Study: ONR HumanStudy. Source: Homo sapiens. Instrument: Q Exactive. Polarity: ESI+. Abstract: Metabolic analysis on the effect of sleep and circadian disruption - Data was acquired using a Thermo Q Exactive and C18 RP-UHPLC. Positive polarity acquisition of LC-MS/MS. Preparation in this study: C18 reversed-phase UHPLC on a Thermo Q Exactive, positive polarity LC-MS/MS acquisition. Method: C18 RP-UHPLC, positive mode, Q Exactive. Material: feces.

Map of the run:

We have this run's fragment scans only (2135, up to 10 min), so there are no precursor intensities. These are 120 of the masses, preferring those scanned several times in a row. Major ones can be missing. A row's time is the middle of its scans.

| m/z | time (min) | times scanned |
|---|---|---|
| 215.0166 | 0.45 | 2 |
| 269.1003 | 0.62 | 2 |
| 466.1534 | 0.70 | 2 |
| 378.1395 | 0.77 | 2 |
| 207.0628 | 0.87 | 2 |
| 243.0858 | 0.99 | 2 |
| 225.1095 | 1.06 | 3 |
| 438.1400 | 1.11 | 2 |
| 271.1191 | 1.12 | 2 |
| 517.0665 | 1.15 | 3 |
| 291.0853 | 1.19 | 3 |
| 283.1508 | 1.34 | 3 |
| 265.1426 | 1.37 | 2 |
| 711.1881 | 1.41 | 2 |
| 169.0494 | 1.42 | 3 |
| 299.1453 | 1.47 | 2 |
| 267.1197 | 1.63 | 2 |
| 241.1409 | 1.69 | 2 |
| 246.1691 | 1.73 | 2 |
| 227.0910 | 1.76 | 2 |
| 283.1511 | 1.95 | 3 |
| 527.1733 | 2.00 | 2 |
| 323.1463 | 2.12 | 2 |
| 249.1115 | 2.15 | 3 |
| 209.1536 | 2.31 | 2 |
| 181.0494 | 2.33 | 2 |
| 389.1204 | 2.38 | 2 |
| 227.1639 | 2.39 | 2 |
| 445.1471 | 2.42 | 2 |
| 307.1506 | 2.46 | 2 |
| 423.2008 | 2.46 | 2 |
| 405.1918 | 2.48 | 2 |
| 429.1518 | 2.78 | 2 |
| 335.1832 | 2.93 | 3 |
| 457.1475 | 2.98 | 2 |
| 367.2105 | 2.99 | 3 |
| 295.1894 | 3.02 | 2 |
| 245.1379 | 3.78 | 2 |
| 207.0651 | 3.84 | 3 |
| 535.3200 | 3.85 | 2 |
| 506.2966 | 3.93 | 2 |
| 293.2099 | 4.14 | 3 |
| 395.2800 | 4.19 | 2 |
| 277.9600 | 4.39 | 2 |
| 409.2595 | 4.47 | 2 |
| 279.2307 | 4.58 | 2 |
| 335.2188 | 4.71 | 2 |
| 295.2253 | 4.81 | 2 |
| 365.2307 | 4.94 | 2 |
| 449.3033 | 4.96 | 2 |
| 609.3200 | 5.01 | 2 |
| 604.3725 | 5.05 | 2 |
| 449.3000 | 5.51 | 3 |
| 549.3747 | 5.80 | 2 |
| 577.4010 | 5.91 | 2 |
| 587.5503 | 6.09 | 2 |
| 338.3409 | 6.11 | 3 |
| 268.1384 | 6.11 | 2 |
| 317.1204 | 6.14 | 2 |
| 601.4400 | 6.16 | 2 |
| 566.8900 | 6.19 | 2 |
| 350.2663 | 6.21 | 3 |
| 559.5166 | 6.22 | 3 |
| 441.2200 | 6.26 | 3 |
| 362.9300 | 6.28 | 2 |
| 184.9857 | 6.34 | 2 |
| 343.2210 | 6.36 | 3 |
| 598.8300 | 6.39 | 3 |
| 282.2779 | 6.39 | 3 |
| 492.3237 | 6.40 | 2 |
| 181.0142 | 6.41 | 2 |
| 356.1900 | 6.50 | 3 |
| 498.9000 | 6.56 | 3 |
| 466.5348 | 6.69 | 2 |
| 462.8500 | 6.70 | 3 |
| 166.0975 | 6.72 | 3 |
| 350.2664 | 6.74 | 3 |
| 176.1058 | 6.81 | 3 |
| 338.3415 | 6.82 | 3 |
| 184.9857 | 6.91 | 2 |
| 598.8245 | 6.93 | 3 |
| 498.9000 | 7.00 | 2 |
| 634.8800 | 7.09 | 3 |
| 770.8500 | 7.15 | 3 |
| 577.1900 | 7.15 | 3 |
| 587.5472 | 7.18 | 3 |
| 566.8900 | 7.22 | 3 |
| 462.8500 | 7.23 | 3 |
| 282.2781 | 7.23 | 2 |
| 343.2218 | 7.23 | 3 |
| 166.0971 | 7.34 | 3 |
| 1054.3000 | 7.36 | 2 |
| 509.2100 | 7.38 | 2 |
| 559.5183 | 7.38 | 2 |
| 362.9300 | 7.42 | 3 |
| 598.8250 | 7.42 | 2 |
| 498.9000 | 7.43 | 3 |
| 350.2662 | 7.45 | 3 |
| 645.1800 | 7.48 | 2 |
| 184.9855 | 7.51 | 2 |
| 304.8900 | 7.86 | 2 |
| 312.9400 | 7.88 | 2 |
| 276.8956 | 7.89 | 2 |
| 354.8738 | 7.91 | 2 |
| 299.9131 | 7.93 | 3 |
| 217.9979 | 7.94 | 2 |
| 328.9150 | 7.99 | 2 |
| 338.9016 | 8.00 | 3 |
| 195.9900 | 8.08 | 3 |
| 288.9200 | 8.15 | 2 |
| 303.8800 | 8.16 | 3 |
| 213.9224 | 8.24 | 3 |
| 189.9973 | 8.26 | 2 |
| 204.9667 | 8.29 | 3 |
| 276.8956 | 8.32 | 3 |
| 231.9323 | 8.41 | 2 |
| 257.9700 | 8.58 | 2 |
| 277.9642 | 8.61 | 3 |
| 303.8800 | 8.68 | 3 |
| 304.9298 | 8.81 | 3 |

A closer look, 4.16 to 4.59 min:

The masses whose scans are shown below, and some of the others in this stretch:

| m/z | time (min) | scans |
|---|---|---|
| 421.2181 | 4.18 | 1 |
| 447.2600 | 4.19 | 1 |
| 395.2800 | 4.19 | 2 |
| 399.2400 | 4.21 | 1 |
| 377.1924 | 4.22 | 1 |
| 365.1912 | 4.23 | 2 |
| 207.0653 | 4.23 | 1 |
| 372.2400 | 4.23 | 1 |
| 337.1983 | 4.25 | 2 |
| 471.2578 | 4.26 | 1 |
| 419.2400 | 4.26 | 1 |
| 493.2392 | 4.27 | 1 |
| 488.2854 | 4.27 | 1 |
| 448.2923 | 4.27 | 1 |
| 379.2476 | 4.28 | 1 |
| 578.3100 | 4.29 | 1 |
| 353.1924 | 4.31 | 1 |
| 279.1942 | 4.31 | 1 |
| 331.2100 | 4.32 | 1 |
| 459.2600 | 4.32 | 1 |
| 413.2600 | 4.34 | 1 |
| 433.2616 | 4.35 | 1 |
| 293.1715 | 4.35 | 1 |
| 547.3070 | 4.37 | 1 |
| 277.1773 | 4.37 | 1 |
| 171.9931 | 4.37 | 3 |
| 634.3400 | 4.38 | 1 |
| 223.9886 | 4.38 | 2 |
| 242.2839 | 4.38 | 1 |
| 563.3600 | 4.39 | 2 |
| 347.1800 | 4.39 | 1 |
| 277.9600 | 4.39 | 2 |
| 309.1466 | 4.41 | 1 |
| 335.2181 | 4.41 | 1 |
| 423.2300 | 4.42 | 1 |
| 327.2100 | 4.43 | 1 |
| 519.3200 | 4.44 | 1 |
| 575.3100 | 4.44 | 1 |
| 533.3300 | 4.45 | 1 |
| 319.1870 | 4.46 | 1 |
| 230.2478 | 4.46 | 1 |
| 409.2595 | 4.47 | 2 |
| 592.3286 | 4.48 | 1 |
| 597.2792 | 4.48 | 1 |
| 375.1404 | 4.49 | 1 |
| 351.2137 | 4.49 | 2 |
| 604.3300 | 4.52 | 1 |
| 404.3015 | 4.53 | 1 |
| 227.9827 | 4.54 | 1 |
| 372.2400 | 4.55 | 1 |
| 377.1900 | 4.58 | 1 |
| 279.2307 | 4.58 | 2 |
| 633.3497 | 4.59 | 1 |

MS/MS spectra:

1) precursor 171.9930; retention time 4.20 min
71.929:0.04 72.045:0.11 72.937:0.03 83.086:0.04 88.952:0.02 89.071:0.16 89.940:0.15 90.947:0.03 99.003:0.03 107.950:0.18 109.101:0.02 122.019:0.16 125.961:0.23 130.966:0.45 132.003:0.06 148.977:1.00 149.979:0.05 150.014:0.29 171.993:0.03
Reads as inorganic or metal-containing ion. Estimated probability 0.80.

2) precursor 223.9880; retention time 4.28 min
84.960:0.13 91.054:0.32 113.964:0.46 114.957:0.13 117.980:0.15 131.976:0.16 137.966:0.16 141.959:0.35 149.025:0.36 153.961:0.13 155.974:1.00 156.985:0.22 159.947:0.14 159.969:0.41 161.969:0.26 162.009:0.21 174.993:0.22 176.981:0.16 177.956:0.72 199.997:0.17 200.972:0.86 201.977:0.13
Reads as inorganic or metal-containing ion. Estimated probability 0.80.

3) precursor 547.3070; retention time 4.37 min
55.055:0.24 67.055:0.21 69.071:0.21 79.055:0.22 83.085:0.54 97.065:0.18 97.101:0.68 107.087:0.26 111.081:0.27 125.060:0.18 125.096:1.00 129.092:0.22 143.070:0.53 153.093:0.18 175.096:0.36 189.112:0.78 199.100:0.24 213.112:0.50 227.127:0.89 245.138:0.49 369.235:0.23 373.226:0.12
Ion formula probably C27H47O11+.
Peak assignments: 55.055: C4H7+ | 67.055: C5H7+ | 69.071: C5H9+ | 79.055: C6H7+ | 83.085: C6H11+ | 97.065: C6H9O+ | 97.101: C7H13+ | 107.087: C8H11+ | 111.081: C7H11O+ | 125.060: C7H9O2+ | 125.096: C8H13O+ | 129.092: C7H13O2+ | 143.070: C7H11O3+ | 175.096: C8H15O4+ | 189.112: C9H17O4+ | 213.112: C11H17O4+ | 227.127: C12H19O4+ | 245.138: C12H21O5+

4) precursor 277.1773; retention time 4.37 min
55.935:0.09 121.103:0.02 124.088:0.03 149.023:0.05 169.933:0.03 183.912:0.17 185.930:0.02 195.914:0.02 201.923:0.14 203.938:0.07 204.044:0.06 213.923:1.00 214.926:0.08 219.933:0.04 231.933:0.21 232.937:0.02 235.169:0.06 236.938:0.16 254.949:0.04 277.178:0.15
Ion formula C17H25O3+; adduct and structure open. A better scan would help confirm this. Much of the strong signal is not assigned to this ion.

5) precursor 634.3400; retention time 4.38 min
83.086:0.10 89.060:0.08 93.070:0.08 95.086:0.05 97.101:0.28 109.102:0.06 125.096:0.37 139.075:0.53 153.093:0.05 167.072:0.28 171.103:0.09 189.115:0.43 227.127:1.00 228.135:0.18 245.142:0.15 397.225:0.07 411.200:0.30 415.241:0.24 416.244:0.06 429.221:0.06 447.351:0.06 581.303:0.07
Ion formula probably C30H52NO13+. Estimated probability 0.69.
Peak assignments: 83.086: C6H11+ | 89.060: C4H9O2+ | 93.070: C7H9+ | 95.086: C7H11+ | 97.101: C7H13+ | 109.102: C8H13+ | 125.096: C8H13O+ | 139.075: C8H11O2+ | 227.127: C12H19O4+ | 411.200: C21H31O8+

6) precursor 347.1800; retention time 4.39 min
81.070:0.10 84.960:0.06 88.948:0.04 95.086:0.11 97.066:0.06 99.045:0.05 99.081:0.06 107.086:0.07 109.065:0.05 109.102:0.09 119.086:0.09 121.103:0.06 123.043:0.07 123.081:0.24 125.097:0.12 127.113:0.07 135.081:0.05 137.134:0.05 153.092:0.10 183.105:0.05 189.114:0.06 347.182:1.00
Ion formula probably C18H28NaO5+. Another ion of the same compound would help confirm this. Estimated probability 0.56.
Peak assignments: 81.070: C6H9+ | 95.086: C7H11+ | 97.066: C6H9O+ | 99.045: C5H7O2+ | 99.081: C6H11O+ | 107.086: C8H11+ | 109.065: C7H9O+ | 109.102: C8H13+ | 119.086: C9H11+ | 123.081: C8H11O+ | 125.097: C8H13O+ | 127.113: C8H15O+ | 135.081: C9H11O+ | 153.092: C9H13O2+ | 347.182: C18H28NaO5+ precursor

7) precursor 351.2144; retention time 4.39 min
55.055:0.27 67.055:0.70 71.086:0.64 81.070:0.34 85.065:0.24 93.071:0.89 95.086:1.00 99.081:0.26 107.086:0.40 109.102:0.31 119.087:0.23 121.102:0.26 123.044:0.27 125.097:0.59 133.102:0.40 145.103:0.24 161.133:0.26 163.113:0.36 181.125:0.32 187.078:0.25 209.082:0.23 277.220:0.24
Ion formula probably C20H31O5+. Estimated probability 0.84.
Peak assignments: 55.055: C4H7+ | 67.055: C5H7+ | 71.086: C5H11+ | 81.070: C6H9+ | 85.065: C5H9O+ | 93.071: C7H9+ | 95.086: C7H11+ | 99.081: C6H11O+ | 107.086: C8H11+ | 109.102: C8H13+ | 121.102: C9H13+ | 123.044: C7H7O2+ | 125.097: C8H13O+ | 133.102: C10H13+ | 161.133: C12H17+ | 163.113: C11H15O+ | 209.082: C11H13O4+

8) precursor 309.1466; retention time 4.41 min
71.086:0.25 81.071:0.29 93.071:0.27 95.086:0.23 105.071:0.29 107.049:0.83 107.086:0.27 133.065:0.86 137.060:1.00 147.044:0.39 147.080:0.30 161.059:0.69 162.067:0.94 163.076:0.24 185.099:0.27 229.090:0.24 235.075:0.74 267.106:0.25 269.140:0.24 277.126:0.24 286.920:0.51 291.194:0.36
Tentative formulas, best first: C20H21O3+, score 0.45; C12H25N2O5S+, score 0.14. By mass alone: 107.086 C8H11+, 105.071 C8H9+, 95.086 C7H11+, 93.071 C7H9+, 81.071 C6H9+, 71.086 C5H11+.

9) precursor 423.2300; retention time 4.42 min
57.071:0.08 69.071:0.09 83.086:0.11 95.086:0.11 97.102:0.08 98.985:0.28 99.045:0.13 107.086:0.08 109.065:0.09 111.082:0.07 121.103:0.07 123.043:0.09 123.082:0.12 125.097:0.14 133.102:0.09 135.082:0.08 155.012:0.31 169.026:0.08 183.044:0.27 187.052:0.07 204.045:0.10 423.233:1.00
By mass alone: 133.102 C10H13+, 125.097 C8H13O+, 111.082 C7H11O+, 107.086 C8H11+, 97.102 C7H13+, 95.086 C7H11+, 83.086 C6H11+, 69.071 C5H9+, 57.071 C4H9+.

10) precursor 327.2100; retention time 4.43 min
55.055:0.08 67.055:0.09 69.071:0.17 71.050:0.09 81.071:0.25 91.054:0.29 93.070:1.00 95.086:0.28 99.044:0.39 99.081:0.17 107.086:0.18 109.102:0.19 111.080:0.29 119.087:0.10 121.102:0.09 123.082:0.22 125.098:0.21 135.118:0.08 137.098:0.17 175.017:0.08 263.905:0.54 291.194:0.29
By mass alone: 135.118 C10H15+, 123.082 C8H11O+, 121.102 C9H13+, 119.087 C9H11+, 109.102 C8H13+, 107.086 C8H11+, 99.081 C6H11O+, 95.086 C7H11+, 93.070 C7H9+, 91.054 C7H7+, 81.071 C6H9+, 69.071 C5H9+, 67.055 C5H7+, 55.055 C4H7+.

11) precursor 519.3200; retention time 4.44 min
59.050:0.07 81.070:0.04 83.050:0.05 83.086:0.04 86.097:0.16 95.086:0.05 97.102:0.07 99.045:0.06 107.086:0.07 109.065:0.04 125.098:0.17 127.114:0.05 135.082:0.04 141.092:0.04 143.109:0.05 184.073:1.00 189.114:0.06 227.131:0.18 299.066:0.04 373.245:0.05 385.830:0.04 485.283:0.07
Ion formula probably C25H48N2O7P+. Another ion of the same compound would help confirm this. Estimated probability 0.55.
Peak assignments: 59.050: C3H7O+ | 81.070: C6H9+ | 83.050: C5H7O+ | 83.086: C6H11+ | 86.097: C5H12N+ | 95.086: C7H11+ | 97.102: C7H13+ | 99.045: C5H7O2+ | 107.086: C8H11+ | 109.065: C7H9O+ | 141.092: C8H13O2+ | 184.073: C5H15NO4P+ | 373.245: C15H38N2O6P+

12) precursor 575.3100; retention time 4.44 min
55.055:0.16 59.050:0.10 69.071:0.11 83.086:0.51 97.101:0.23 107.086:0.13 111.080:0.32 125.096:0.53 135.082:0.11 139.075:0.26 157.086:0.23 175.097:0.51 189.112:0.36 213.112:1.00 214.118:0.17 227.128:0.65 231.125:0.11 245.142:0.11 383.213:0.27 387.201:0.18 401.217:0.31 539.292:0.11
Ion formula probably C28H47O12+.
Peak assignments: 55.055: C4H7+ | 59.050: C3H7O+ | 69.071: C5H9+ | 83.086: C6H11+ | 97.101: C7H13+ | 107.086: C8H11+ | 111.080: C7H11O+ | 125.096: C8H13O+ | 135.082: C9H11O+ | 139.075: C8H11O2+ | 157.086: C8H13O3+ | 175.097: C8H15O4+ | 189.112: C9H17O4+ | 213.112: C11H17O4+ | 227.128: C12H19O4+ | 387.201: C19H31O8+ | 401.217: C20H33O8+

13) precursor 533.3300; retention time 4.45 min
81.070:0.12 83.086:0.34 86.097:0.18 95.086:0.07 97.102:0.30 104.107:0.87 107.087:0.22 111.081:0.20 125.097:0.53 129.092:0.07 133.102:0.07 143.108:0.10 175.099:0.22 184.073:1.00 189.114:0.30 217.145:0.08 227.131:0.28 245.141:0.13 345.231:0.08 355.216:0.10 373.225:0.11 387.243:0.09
By mass alone: 133.102 C10H13+, 129.092 C7H13O2+, 111.081 C7H11O+, 107.087 C8H11+, 104.107 C5H14NO+, 97.102 C7H13+, 95.086 C7H11+, 86.097 C5H12N+, 83.086 C6H11+, 81.070 C6H9+.

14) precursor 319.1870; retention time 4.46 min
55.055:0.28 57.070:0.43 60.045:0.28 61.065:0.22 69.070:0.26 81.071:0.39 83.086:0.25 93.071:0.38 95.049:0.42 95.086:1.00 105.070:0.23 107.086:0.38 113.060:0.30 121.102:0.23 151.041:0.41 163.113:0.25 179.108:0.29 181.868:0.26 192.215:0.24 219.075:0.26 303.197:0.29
Tentative formulas, best first: C14H27N2O6+, score 0.16. By mass alone: 163.113 C11H15O+, 121.102 C9H13+, 107.086 C8H11+, 105.070 C8H9+, 95.086 C7H11+, 93.071 C7H9+, 83.086 C6H11+, 81.071 C6H9+, 69.070 C5H9+, 61.065 C3H9O+, 60.045 C2H6NO+, 57.070 C4H9+, 55.055 C4H7+.

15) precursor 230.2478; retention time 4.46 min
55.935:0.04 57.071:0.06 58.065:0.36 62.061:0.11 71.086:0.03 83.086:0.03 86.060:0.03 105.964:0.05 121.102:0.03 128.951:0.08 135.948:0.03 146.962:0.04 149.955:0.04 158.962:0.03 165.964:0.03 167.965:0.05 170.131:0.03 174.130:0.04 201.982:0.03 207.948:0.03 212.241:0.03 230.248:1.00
Ion C14H32NO+, likely [M+H]+ of C14H31NO; structure open. Estimated probability 0.82.
Peak assignments: 57.071: C4H9+ | 58.065: C3H8N+ | 62.061: C2H8NO+ | 71.086: C5H11+ | 83.086: C6H11+ | 230.248: C14H32NO+ precursor

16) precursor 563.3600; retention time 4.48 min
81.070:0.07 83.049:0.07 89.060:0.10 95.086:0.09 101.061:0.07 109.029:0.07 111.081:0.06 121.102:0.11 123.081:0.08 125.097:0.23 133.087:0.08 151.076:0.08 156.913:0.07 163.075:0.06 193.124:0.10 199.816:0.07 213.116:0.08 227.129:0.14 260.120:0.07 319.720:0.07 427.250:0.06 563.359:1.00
Tentative formulas, best first: C32H51O8+, score 0.13. By mass alone: 125.097 C8H13O+, 123.081 C8H11O+, 121.102 C9H13+, 111.081 C7H11O+, 101.061 C5H9O2+, 95.086 C7H11+, 89.060 C4H9O2+, 81.070 C6H9+.

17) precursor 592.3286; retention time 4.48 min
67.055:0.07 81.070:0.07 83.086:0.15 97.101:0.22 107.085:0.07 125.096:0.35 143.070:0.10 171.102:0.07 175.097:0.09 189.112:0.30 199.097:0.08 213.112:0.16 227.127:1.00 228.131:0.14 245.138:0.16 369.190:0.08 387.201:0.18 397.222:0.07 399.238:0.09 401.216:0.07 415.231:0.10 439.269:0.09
Ion formula probably C28H50NO12+.
Peak assignments: 67.055: C5H7+ | 81.070: C6H9+ | 83.086: C6H11+ | 97.101: C7H13+ | 107.085: C8H11+ | 125.096: C8H13O+ | 143.070: C7H11O3+ | 171.102: C9H15O3+ | 175.097: C8H15O4+ | 189.112: C9H17O4+ | 199.097: C10H15O4+ | 213.112: C11H17O4+ | 227.127: C12H19O4+ | 245.138: C12H21O5+ | 369.190: C19H29O7+ | 387.201: C19H31O8+ | 397.222: C21H33O7+ | 399.238: C21H35O7+ | 401.216: C20H33O8+ | 415.231: C21H35O8+ | 439.269: C24H39O7+

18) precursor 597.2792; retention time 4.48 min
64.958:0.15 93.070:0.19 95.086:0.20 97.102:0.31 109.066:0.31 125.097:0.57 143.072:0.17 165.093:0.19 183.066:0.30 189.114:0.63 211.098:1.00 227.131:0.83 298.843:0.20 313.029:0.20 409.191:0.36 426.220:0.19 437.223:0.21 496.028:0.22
By mass alone: 109.066 C7H9O+, 97.102 C7H13+, 95.086 C7H11+, 93.070 C7H9+.

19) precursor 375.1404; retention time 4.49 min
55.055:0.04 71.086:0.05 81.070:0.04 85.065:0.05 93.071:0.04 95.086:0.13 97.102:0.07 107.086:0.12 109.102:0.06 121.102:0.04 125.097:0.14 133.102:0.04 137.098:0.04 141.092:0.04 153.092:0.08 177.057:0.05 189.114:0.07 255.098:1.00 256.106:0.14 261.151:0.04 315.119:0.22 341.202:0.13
Ion C18H24NaO7+, likely [M+Na]+ of C18H24O7; structure open. A better scan would help confirm this. Estimated probability 0.88.
Peak assignments: 71.086: C5H11+ | 85.065: C5H9O+ | 95.086: C7H11+ | 97.102: C7H13+ | 107.086: C8H11+ | 109.102: C8H13+ | 125.097: C8H13O+ | 133.102: C10H13+ | 141.092: C8H13O2+ | 153.092: C9H13O2+ | 255.098: C14H16NaO3+ | 315.119: C16H20NaO5+

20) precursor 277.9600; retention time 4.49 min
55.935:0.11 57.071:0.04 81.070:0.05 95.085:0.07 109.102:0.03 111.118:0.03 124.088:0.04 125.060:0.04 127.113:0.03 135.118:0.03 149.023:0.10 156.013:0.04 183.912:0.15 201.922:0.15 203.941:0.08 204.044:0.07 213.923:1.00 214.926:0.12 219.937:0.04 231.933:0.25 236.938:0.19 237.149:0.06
Reads as inorganic or metal-containing ion. Estimated probability 0.80.

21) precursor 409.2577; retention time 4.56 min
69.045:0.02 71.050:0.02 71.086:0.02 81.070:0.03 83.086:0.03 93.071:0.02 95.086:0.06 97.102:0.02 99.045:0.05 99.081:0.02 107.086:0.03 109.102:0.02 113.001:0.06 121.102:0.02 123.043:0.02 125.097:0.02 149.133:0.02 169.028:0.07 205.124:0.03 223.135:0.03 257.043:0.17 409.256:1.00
Ion C21H38NaO6+, likely [M+Na]+ of C21H38O6; structure open. Another ion of the same compound would help confirm this. Estimated probability 0.89.
Peak assignments: 71.050: C4H7O+ | 71.086: C5H11+ | 81.070: C6H9+ | 83.086: C6H11+ | 93.071: C7H9+ | 95.086: C7H11+ | 97.102: C7H13+ | 99.045: C5H7O2+ | 99.081: C6H11O+ | 107.086: C8H11+ | 109.102: C8H13+ | 121.102: C9H13+ | 125.097: C8H13O+ | 149.133: C11H17+ | 409.256: C21H38NaO6+ precursor

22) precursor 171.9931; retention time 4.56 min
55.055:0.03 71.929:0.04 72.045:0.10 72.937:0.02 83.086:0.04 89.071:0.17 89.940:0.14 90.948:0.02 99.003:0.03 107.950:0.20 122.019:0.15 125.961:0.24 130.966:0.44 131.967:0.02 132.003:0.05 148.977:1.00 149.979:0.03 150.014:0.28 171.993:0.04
Reads as inorganic or metal-containing ion. Estimated probability 0.80.

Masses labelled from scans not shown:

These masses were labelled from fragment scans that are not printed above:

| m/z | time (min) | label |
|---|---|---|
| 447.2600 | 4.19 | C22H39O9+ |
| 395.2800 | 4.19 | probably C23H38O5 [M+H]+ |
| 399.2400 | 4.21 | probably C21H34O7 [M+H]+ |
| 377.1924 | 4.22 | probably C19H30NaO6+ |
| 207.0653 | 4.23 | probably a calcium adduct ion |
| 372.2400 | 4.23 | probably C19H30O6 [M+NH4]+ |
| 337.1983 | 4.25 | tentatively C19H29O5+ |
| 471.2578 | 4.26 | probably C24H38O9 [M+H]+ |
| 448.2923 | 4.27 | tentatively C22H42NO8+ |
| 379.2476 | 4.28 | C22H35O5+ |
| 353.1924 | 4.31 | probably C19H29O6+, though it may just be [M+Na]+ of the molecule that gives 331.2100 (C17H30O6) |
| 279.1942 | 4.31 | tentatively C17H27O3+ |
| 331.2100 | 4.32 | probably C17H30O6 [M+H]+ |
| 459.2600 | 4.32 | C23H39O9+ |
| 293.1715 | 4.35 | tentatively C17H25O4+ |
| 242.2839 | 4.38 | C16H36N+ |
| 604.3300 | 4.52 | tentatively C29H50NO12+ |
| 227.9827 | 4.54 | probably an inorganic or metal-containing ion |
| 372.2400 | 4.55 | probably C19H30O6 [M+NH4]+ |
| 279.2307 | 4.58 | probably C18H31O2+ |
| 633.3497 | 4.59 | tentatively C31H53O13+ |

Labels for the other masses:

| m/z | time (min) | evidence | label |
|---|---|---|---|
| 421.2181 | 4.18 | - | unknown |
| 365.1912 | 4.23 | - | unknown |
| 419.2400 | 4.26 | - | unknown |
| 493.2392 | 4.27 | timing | probably [M+Na]+ of the molecule that gives 471.2578 (C24H38O9) |
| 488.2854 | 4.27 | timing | probably [M+NH4]+ of the molecule that gives 471.2578 (C24H38O9) |
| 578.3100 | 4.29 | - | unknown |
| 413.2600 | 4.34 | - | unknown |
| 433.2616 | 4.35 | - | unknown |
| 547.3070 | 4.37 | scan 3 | tentatively C27H47O11+ |
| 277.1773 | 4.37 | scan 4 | probably C17H25O3+ (the spectrum may be mixed) |
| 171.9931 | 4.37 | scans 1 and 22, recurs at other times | probably an inorganic or metal-containing ion (perhaps background, or a peak's tail) |
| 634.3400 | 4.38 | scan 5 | tentatively C30H52NO13+ |
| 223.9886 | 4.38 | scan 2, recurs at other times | probably an inorganic or metal-containing ion (perhaps background, or a peak's tail) |
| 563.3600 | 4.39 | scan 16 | unknown |
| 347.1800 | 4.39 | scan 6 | tentatively C18H28NaO5+ |
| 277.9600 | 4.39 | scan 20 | probably an inorganic or metal-containing ion |
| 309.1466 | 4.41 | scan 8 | unknown |
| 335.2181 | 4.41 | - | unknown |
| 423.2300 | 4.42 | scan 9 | unknown |
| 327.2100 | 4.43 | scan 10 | unknown |
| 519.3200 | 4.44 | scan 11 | tentatively C25H48N2O7P+ |
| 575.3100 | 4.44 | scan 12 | tentatively C28H47O12+ |
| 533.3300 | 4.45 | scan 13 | unknown |
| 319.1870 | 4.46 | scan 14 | unknown |
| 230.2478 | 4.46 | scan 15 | probably C14H31NO [M+H]+ |
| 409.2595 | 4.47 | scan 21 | probably C21H38O6 [M+Na]+ |
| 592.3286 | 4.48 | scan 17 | tentatively C28H50NO12+ |
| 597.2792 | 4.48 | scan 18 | unknown |
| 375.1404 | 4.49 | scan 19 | probably C18H24O7 [M+Na]+ |
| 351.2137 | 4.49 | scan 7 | tentatively C20H31O5+ |
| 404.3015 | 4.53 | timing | probably [M+NH4]+ of the molecule that gives 409.2595 (C21H38O6) |
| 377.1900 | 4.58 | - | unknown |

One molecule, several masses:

- At 4.26 min, 3 masses probably come from one molecule, C24H38O9: 471.2578 [M+H]+, 493.2392 [M+Na]+ and 488.2854 [M+NH4]+.
- At 4.47 min, 2 masses probably come from one molecule, C21H38O6: 409.2595 [M+Na]+ and 404.3015 [M+NH4]+.